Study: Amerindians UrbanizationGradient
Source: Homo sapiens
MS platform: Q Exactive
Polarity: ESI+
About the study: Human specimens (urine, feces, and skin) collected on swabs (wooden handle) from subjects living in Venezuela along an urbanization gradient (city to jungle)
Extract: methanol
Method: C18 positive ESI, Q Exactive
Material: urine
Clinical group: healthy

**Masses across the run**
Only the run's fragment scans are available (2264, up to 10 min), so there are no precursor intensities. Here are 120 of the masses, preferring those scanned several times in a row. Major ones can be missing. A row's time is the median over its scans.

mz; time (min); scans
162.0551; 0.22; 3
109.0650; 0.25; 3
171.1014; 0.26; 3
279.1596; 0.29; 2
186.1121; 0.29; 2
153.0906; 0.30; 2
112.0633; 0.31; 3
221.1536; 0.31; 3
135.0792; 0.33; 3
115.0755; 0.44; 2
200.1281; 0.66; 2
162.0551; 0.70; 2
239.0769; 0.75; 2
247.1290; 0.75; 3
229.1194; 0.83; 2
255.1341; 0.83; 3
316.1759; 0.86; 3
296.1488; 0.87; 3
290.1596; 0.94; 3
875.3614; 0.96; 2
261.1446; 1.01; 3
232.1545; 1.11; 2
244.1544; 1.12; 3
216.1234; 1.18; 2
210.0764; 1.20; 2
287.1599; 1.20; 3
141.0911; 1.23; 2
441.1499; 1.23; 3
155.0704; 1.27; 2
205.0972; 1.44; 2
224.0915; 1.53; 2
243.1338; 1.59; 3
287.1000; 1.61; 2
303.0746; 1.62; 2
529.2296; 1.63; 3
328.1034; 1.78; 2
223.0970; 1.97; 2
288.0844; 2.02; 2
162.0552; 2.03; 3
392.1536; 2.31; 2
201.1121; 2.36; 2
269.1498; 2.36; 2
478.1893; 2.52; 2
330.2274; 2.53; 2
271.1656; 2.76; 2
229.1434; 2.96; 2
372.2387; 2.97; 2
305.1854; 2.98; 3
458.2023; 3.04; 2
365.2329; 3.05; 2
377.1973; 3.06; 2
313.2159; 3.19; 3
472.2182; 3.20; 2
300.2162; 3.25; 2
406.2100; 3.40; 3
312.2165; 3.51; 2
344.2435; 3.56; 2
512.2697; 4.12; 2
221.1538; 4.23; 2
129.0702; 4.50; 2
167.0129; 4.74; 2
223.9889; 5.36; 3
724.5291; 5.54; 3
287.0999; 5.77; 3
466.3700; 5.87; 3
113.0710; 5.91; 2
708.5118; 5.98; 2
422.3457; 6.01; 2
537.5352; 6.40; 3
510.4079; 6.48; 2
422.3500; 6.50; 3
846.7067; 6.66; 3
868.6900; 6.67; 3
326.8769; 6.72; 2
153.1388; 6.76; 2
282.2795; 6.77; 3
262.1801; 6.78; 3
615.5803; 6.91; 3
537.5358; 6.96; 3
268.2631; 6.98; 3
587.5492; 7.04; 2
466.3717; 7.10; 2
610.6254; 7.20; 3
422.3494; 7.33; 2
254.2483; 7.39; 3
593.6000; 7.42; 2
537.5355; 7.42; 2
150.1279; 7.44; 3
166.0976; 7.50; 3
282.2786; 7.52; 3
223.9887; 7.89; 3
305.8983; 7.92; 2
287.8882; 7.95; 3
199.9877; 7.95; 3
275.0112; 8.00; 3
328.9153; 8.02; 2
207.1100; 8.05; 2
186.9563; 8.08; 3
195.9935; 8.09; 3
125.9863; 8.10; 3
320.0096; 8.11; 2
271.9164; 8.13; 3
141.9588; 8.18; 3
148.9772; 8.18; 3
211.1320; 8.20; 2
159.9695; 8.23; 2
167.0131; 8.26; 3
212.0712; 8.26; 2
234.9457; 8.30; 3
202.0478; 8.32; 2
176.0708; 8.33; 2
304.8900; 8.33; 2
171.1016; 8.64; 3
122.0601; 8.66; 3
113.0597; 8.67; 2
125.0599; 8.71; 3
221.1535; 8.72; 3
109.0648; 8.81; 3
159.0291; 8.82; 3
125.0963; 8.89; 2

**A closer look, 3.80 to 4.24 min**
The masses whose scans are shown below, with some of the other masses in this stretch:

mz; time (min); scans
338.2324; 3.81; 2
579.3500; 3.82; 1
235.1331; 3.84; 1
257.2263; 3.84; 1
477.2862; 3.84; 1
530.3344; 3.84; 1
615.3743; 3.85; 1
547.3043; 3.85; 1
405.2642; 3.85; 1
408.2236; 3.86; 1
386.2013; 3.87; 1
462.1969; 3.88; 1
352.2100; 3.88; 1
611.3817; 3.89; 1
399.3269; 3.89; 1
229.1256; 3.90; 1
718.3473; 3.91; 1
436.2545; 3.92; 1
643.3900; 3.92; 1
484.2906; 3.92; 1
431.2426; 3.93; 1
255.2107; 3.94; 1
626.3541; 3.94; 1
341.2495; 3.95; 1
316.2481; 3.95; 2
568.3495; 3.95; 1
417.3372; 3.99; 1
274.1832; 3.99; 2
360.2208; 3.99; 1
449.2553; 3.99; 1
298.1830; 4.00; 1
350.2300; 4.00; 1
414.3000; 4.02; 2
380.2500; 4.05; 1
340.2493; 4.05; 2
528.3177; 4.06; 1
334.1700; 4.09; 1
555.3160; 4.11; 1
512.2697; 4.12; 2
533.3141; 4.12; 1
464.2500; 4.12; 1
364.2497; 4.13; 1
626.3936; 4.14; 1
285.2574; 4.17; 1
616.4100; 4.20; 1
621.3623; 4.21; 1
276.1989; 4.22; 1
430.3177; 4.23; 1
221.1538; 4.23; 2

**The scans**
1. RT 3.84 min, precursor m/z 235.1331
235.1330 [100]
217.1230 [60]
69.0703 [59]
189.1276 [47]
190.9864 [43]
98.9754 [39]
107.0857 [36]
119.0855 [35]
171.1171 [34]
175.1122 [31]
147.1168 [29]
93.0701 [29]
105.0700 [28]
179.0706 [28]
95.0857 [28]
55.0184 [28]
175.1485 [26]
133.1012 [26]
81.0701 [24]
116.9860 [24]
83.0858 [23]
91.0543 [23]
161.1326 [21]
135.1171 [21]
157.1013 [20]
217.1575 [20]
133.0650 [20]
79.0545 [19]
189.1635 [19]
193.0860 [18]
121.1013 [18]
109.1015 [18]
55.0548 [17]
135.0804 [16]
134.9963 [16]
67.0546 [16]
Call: Composition C14H19O3+; not identified further. Estimated probability 1.00.
Peak formulas, by exact mass:
  235.1330 precursor
  217.1230 C14H17O2+ loss of H2O
  193.0860 C11H13O3+ loss of C3H6
  189.1276 C13H17O+ loss of CH2O2
  179.0706 C10H11O3+ loss of C4H8
  175.1122 C12H15O+ loss of C2H4O2
  171.1171 C13H15+ loss of CH2O2 + H2O
  161.1326 C12H17+ loss of C2H2O3
  157.1013 C12H13+ loss of C2H6O3
  147.1168 C11H15+ loss of C3H4O3
  135.1171 C10H15+
  135.0804 C9H11O+
  133.1012 C10H13+
  133.0650 C9H9O+
  121.1013 C9H13+
  119.0855 C9H11+
  109.1015 C8H13+
  107.0857 C8H11+
  105.0700 C8H9+
  95.0857 C7H11+
  93.0701 C7H9+
  91.0543 C7H7+
  83.0858 C6H11+
  81.0701 C6H9+
  79.0545 C6H7+
  69.0703 C5H9+
  67.0546 C5H7+
  55.0548 C4H7+
  55.0184 C3H3O+

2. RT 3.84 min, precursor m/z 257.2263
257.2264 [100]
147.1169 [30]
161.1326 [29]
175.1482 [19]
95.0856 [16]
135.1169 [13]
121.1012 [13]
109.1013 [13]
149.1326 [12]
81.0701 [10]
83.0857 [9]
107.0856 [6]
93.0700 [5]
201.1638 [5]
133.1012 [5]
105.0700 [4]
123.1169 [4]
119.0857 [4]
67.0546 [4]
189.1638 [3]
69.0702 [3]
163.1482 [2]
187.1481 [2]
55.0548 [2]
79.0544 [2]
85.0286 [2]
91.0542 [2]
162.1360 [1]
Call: Composition C19H29+; not identified further. Estimated probability 1.00. Likely class: Steroids and steroid derivatives.
Peak formulas, by exact mass:
  257.2264 precursor
  201.1638 C15H21+ loss of C4H8
  189.1638 C14H21+ loss of C5H8
  187.1481 C14H19+ loss of C5H10
  175.1482 C13H19+ loss of C6H10
  163.1482 C12H19+ loss of C7H10
  161.1326 C12H17+ loss of C7H12
  149.1326 C11H17+
  147.1169 C11H15+
  135.1169 C10H15+
  133.1012 C10H13+
  123.1169 C9H15+
  121.1012 C9H13+
  119.0857 C9H11+
  109.1013 C8H13+
  107.0856 C8H11+
  105.0700 C8H9+
  95.0856 C7H11+
  93.0700 C7H9+
  91.0542 C7H7+
  83.0857 C6H11+
  81.0701 C6H9+
  79.0544 C6H7+
  69.0702 C5H9+
  67.0546 C5H7+
  55.0548 C4H7+

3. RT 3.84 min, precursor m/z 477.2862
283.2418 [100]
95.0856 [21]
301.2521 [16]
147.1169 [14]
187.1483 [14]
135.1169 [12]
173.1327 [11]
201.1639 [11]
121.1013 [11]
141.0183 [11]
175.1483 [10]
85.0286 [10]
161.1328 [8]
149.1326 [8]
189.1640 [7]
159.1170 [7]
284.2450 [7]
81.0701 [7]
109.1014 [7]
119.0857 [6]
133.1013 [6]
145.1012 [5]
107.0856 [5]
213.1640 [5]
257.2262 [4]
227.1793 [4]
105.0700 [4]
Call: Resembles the [M+H]+ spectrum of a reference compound (CC(C(=O)Oc1coc(CO)cc1=O)C1CCC2C3CCC4CC(O)CCC4(C)C3CC(O)C12C, m/z 489.2847); the precursor differs by -C. Ion C27H41O7+, neutral C27H40O7. The formula is firmer than the structure.
Peak formulas, by exact mass:
  301.2521 C21H33O+
  283.2418 C21H31+
  227.1793 C17H23+
  213.1640 C16H21+
  201.1639 C15H21+
  189.1640 C14H21+
  187.1483 C14H19+
  175.1483 C13H19+
  173.1327 C13H17+
  161.1328 C12H17+
  159.1170 C12H15+
  149.1326 C11H17+
  147.1169 C11H15+
  145.1012 C11H13+
  135.1169 C10H15+
  133.1013 C10H13+
  121.1013 C9H13+
  119.0857 C9H11+
  109.1014 C8H13+
  107.0856 C8H11+
  105.0700 C8H9+
  95.0856 C7H11+
  81.0701 C6H9+

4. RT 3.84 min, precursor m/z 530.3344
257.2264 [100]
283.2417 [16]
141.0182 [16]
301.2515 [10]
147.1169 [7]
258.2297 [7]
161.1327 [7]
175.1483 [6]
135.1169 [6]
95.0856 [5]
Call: Likely formula C27H44O9 ([M+NH4]+, ion C27H48NO9+). Estimated probability 0.94.
Chance of each structure for C27H44O9 [M+NH4]+:
  0.36 Pregnanetriol 3a-O-b-glucuronide, CC(O)C1(O)CCC2C3CCC4CC(OC5OC(C(=O)O)C(O)C(O)C5O)CCC4(C)C3CCC21C
  0.07 CC(O)C1CCC2C3CC(OC4OC(C(=O)O)C(O)C(O)C4O)C4CC(O)CCC4(C)C3CCC12C
  0.06 CC(O)C1CCC2C3CC(O)C4CC(OC5OC(C(=O)O)C(O)C(O)C5O)CCC4(C)C3CCC12C
  0.04 CC12CCC(O)CC1CCC1C2CCC2(C)C(C(CO)OC3OC(C(=O)O)C(O)C(O)C3O)CCC12
  0.47 other
Peak formulas, by exact mass:
  301.2515 C21H33O+
  283.2417 C21H31+
  257.2264 C19H29+
  175.1483 C13H19+
  161.1327 C12H17+
  147.1169 C11H15+
  141.0182 C6H5O4+
  135.1169 C10H15+
  95.0856 C7H11+

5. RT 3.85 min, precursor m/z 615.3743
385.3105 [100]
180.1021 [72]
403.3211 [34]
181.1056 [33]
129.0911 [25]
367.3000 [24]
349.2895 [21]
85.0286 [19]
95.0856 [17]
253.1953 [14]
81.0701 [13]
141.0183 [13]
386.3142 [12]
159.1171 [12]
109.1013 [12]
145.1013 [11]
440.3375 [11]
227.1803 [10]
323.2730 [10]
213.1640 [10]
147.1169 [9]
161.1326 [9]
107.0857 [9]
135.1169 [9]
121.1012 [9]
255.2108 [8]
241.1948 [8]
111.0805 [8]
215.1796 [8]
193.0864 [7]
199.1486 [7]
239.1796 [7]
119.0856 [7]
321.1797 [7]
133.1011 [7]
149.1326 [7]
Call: Likely formula C32H54O11 ([M+H]+, ion C32H55O11+). Estimated probability 0.91.
Peak formulas, by exact mass:
  403.3211 C26H43O3+
  385.3105 C26H41O2+
  323.2730 C24H35+
  255.2108 C19H27+
  253.1953 C19H25+
  241.1948 C18H25+
  239.1796 C18H23+
  227.1803 C17H23+
  215.1796 C16H23+
  213.1640 C16H21+
  199.1486 C15H19+
  193.0864 C11H13O3+
  161.1326 C12H17+
  159.1171 C12H15+
  149.1326 C11H17+
  147.1169 C11H15+
  145.1013 C11H13+
  141.0183 C6H5O4+
  135.1169 C10H15+
  133.1011 C10H13+
  129.0911 C7H13O2+
  121.1012 C9H13+
  119.0856 C9H11+
  111.0805 C7H11O+
  109.1013 C8H13+
  107.0857 C8H11+
  95.0856 C7H11+
  85.0286 C4H5O2+
  81.0701 C6H9+

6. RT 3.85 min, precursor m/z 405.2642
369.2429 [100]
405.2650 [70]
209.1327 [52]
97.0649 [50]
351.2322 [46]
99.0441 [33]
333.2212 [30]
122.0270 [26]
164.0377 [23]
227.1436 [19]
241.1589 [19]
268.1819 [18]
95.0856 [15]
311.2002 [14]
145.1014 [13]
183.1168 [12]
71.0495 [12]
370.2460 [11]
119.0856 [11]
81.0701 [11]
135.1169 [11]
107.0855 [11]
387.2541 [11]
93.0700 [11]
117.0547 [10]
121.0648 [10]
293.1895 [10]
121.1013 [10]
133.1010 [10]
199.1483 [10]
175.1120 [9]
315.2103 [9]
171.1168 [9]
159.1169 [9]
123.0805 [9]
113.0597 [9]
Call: Composition C24H37O5+; not identified further. Estimated probability 1.00.
Peak formulas, by exact mass:
  405.2650 precursor
  387.2541 C24H35O4+ loss of H2O
  369.2429 C24H33O3+ loss of 2 H2O
  351.2322 C24H31O2+ loss of 3 H2O
  333.2212 C24H29O+
  315.2103 C24H27+
  311.2002 C21H27O2+
  293.1895 C21H25O+
  268.1819 C19H24O+•
  241.1589 C17H21O+
  227.1436 C16H19O+
  209.1327 C16H17+
  199.1483 C15H19+
  183.1168 C14H15+
  175.1120 C12H15O+
  171.1168 C13H15+
  159.1169 C12H15+
  145.1014 C11H13+
  135.1169 C10H15+
  133.1010 C10H13+
  123.0805 C8H11O+
  121.1013 C9H13+
  121.0648 C8H9O+
  119.0856 C9H11+
  117.0547 C5H9O3+
  113.0597 C6H9O2+
  107.0855 C8H11+
  99.0441 C5H7O2+
  97.0649 C6H9O+
  95.0856 C7H11+
  93.0700 C7H9+
  81.0701 C6H9+
  71.0495 C4H7O+

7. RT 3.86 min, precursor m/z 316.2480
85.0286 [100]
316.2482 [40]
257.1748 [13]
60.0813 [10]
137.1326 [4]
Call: CAR 10:0, C17H33NO4, [M+H]+ (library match).
Peak formulas, by exact mass:
  316.2482 precursor
  257.1748 C14H25O4+ loss of C3H9N
  85.0286 C4H5O2+
  60.0813 C3H10N+

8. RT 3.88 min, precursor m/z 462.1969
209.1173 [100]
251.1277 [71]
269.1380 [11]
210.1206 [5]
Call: Likely formula C20H28O11 ([M+NH4]+, ion C20H32NO11+). Estimated probability 0.99.
Peak formulas, by exact mass:
  269.1380 C14H21O5+
  251.1277 C14H19O4+
  209.1173 C12H17O3+

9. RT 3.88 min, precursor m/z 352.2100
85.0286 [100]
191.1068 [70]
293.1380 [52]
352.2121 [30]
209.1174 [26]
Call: Composition C19H30NO5+; not identified further. Estimated probability 0.98.
Peak formulas, by exact mass:
  352.2121 precursor
  293.1380 C16H21O5+ loss of C3H9N
  209.1174 C12H17O3+
  191.1068 C12H15O2+
  85.0286 C4H5O2+

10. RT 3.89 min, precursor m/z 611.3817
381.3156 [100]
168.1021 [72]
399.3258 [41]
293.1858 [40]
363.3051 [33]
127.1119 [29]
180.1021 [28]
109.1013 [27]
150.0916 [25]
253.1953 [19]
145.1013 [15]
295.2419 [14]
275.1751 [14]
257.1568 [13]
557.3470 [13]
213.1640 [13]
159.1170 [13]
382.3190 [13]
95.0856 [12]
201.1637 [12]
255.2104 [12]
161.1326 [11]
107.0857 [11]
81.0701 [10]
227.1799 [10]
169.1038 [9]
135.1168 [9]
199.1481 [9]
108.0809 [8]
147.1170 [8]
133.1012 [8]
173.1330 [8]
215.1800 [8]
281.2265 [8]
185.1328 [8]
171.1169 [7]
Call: Ion formula probably C33H55O10+. This scan alone may not settle the call. Estimated probability 0.51.
Peak formulas, by exact mass:
  557.3470 C33H49O7+ loss of 3 H2O
  399.3258 C27H43O2+
  381.3156 C27H41O+
  295.2419 C22H31+
  281.2265 C21H29+
  255.2104 C19H27+
  253.1953 C19H25+
  227.1799 C17H23+
  215.1800 C16H23+
  213.1640 C16H21+
  201.1637 C15H21+
  199.1481 C15H19+
  185.1328 C14H17+
  173.1330 C13H17+
  171.1169 C13H15+
  161.1326 C12H17+
  159.1170 C12H15+
  147.1170 C11H15+
  145.1013 C11H13+
  135.1168 C10H15+
  133.1012 C10H13+
  127.1119 C8H15O+
  109.1013 C8H13+
  107.0857 C8H11+
  95.0856 C7H11+
  81.0701 C6H9+

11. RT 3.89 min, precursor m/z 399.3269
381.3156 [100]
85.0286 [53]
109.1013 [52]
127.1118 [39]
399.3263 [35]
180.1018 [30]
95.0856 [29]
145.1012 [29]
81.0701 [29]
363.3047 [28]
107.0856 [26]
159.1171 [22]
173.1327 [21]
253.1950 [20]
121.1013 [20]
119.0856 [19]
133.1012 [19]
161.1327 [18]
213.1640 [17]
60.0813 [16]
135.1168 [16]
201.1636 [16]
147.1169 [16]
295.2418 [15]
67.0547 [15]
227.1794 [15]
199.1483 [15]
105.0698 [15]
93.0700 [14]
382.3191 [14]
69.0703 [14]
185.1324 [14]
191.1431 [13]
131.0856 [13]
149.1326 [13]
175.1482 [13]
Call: Composition C27H43O2+; not identified further. Estimated probability 1.00. Likely class: Steroids and steroid derivatives.
Peak formulas, by exact mass:
  399.3263 precursor
  381.3156 C27H41O+ loss of H2O
  363.3047 C27H39+ loss of 2 H2O
  295.2418 C22H31+
  253.1950 C19H25+
  227.1794 C17H23+
  213.1640 C16H21+
  201.1636 C15H21+
  199.1483 C15H19+
  191.1431 C13H19O+
  185.1324 C14H17+
  175.1482 C13H19+
  173.1327 C13H17+
  161.1327 C12H17+
  159.1171 C12H15+
  149.1326 C11H17+
  147.1169 C11H15+
  145.1012 C11H13+
  135.1168 C10H15+
  133.1012 C10H13+
  131.0856 C10H11+
  127.1118 C8H15O+
  121.1013 C9H13+
  119.0856 C9H11+
  109.1013 C8H13+
  107.0856 C8H11+
  105.0698 C8H9+
  95.0856 C7H11+
  93.0700 C7H9+
  85.0286 C4H5O2+
  81.0701 C6H9+
  69.0703 C5H9+
  67.0547 C5H7+

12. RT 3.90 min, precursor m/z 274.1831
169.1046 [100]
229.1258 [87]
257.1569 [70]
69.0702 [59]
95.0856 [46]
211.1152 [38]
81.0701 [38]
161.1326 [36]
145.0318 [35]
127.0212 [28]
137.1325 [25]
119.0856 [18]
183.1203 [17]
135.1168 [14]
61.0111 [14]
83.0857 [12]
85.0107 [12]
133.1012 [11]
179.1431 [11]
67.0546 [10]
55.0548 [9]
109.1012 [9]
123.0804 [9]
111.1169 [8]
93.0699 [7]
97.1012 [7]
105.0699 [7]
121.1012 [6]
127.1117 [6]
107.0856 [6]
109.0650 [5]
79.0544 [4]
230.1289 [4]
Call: Composition C14H28NO2S+; not identified further. Estimated probability 0.93.
Peak formulas, by exact mass:
  257.1569 C14H25O2S+ loss of NH3
  229.1258 C12H21O2S+ loss of C2H7N
  211.1152 C12H19OS+
  183.1203 C11H19S+ loss of C3H9NO2
  179.1431 C12H19O+
  169.1046 C10H17S+
  161.1326 C12H17+
  145.0318 C6H9O2S+
  137.1325 C10H17+
  135.1168 C10H15+
  133.1012 C10H13+
  127.1117 C8H15O+
  127.0212 C6H7OS+
  123.0804 C8H11O+
  121.1012 C9H13+
  119.0856 C9H11+
  111.1169 C8H15+
  109.1012 C8H13+
  109.0650 C7H9O+
  107.0856 C8H11+
  105.0699 C8H9+
  97.1012 C7H13+
  95.0856 C7H11+
  93.0699 C7H9+
  85.0107 C4H5S+
  83.0857 C6H11+
  81.0701 C6H9+
  79.0544 C6H7+
  69.0702 C5H9+
  67.0546 C5H7+
  61.0111 C2H5S+
  55.0548 C4H7+

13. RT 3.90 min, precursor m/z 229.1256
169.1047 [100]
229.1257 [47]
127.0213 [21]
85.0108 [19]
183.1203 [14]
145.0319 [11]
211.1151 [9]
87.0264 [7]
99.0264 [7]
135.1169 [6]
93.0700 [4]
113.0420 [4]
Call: Ion formula probably C12H21O2S+. Estimated probability 0.78.
Peak formulas, by exact mass:
  229.1257 precursor
  211.1151 C12H19OS+ loss of H2O
  183.1203 C11H19S+ loss of CH2O2
  169.1047 C10H17S+ loss of C2H4O2
  145.0319 C6H9O2S+ loss of C6H12
  135.1169 C10H15+ loss of C2H6O2S
  127.0213 C6H7OS+
  113.0420 C6H9S+
  99.0264 C5H7S+
  93.0700 C7H9+
  87.0264 C4H7S+
  85.0108 C4H5S+

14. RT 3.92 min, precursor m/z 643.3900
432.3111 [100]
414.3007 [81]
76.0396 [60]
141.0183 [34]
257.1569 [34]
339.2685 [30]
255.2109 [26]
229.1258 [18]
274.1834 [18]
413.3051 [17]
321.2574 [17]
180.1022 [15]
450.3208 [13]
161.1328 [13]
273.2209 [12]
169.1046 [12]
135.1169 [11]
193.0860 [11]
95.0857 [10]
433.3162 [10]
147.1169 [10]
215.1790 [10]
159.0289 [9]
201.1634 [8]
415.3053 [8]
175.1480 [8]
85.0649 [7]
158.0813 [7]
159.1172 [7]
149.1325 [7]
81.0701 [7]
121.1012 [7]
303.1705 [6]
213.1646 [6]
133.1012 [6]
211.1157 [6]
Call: Low-mass fragments fit 161.1328 C12H17+, 159.1172 C12H15+, 149.1325 C11H17+, 147.1169 C11H15+, 135.1169 C10H15+, 133.1012 C10H13+, 121.1012 C9H13+, 95.0857 C7H11+, 81.0701 C6H9+, 76.0396 C2H6NO2+. Formula: undetermined. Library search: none.

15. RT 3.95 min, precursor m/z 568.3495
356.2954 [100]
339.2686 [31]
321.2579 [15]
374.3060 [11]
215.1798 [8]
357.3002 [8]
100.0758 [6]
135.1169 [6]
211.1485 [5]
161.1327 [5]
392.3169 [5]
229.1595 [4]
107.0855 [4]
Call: Level 3: related to the [M+H]+ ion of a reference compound, CC(CCC(=O)O)C1CCC2C3CCC4CC(OC5OC(C(=O)O)C(O)C(O)C5O)CCC4(C)C3CC(O)C12C, with +HN -O (-0.9840 Da). That gives C30H49NO9 ([M+H]+). Treat the relationship as a lead only.
Peak formulas, by exact mass:
  356.2954 C24H38NO+
  339.2686 C24H35O+
  229.1595 C16H21O+
  215.1798 C16H23+
  211.1485 C16H19+
  161.1327 C12H17+
  135.1169 C10H15+
  107.0855 C8H11+

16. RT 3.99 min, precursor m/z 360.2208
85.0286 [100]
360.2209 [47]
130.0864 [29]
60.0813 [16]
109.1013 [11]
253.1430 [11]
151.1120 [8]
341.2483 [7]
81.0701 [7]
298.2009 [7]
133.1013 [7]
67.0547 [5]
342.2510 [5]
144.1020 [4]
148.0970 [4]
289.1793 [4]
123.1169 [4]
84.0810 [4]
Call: Ion formula probably C18H34NO4S+. Estimated probability 0.81.
Peak formulas, by exact mass:
  360.2209 precursor
  298.2009 C16H28NO4+ loss of C2H6S
  253.1430 C14H21O4+
  151.1120 C10H15O+
  148.0970 C6H14NO3+
  144.1020 C7H14NO2+
  133.1013 C10H13+
  130.0864 C6H12NO2+
  123.1169 C9H15+
  109.1013 C8H13+
  85.0286 C4H5O2+
  84.0810 C5H10N+
  81.0701 C6H9+
  67.0547 C5H7+
  60.0813 C3H10N+

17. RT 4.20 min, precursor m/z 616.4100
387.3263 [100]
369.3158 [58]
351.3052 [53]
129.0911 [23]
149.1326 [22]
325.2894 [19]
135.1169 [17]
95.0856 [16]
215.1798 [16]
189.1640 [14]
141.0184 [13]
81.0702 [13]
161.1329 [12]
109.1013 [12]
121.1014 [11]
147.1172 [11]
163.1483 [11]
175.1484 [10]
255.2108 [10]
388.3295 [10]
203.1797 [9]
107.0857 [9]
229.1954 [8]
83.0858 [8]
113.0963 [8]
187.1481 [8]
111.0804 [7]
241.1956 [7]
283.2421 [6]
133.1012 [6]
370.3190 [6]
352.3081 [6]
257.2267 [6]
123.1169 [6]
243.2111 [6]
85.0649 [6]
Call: Low-mass fragments fit 163.1483 C12H19+, 161.1329 C12H17+, 149.1326 C11H17+, 147.1172 C11H15+, 135.1169 C10H15+, 133.1012 C10H13+, 123.1169 C9H15+, 121.1014 C9H13+, 109.1013 C8H13+, 107.0857 C8H11+, 95.0856 C7H11+, 83.0858 C6H11+, 81.0702 C6H9+. Formula: undetermined. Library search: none.

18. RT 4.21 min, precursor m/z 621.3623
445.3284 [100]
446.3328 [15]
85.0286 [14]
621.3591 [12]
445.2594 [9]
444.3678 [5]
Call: Ion formula probably C32H54NaO10+. Estimated probability 0.68.
Peak formulas, by exact mass:
  621.3591 precursor
  445.3284 C26H46NaO4+
  85.0286 C4H5O2+

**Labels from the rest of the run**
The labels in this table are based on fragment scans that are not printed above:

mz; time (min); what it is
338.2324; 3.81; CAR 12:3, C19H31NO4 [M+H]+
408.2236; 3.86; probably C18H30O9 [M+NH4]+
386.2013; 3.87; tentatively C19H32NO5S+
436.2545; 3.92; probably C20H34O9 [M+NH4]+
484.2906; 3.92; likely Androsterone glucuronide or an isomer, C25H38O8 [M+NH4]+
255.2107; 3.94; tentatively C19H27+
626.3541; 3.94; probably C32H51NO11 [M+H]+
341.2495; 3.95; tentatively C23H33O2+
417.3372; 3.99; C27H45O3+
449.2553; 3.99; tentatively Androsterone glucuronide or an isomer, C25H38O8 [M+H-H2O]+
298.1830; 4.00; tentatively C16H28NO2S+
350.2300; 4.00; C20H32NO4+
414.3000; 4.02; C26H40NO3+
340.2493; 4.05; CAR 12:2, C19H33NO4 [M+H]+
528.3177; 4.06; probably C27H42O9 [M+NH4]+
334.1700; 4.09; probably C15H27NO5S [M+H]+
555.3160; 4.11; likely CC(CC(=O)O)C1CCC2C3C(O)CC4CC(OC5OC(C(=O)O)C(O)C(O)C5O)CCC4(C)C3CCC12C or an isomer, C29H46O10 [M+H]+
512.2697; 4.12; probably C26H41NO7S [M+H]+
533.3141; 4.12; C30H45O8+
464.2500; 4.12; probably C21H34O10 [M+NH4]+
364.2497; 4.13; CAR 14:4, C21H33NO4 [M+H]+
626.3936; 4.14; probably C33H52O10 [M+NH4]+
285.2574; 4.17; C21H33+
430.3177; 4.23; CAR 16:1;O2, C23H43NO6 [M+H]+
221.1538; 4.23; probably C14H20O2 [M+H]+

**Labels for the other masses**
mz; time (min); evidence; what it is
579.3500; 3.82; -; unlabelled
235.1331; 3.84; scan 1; C14H19O3+
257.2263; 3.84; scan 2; C19H29+
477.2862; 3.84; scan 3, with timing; probably [M+H-2H2O]+ of the molecule that gives 530.3344 (C27H44O9)
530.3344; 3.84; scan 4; probably C27H44O9 [M+NH4]+
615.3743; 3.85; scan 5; probably C32H54O11 [M+H]+
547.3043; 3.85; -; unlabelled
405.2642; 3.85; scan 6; C24H37O5+
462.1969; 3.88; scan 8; probably C20H28O11 [M+NH4]+
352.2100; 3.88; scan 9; C19H30NO5+
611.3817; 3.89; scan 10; tentatively C33H55O10+
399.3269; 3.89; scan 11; C27H43O2+
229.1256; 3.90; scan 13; tentatively C12H21O2S+
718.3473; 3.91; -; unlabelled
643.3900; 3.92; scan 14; unlabelled
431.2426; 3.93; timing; probably [M+H-2H2O]+ of the molecule that gives 484.2906 (likely Androsterone glucuronide or an isomer)
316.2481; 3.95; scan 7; putatively CAR 10:0, C17H33NO4 [M+H]+
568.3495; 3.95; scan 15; probably C30H49NO9 [M+H]+
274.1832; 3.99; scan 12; C14H28NO2S+
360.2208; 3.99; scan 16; tentatively C18H34NO4S+
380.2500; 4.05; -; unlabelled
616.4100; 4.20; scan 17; unlabelled
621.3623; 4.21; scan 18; tentatively C32H54NaO10+
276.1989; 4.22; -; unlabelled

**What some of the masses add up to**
- At 3.84 min, 2 masses probably come from one molecule, C27H44O9: 530.3344 [M+NH4]+ and 477.2862 [M+H-2H2O]+.
- At 3.92 min, 2 masses probably come from one molecule, likely Androsterone glucuronide or an isomer (C25H38O8): 484.2906 [M+NH4]+ and 431.2426 [M+H-2H2O]+.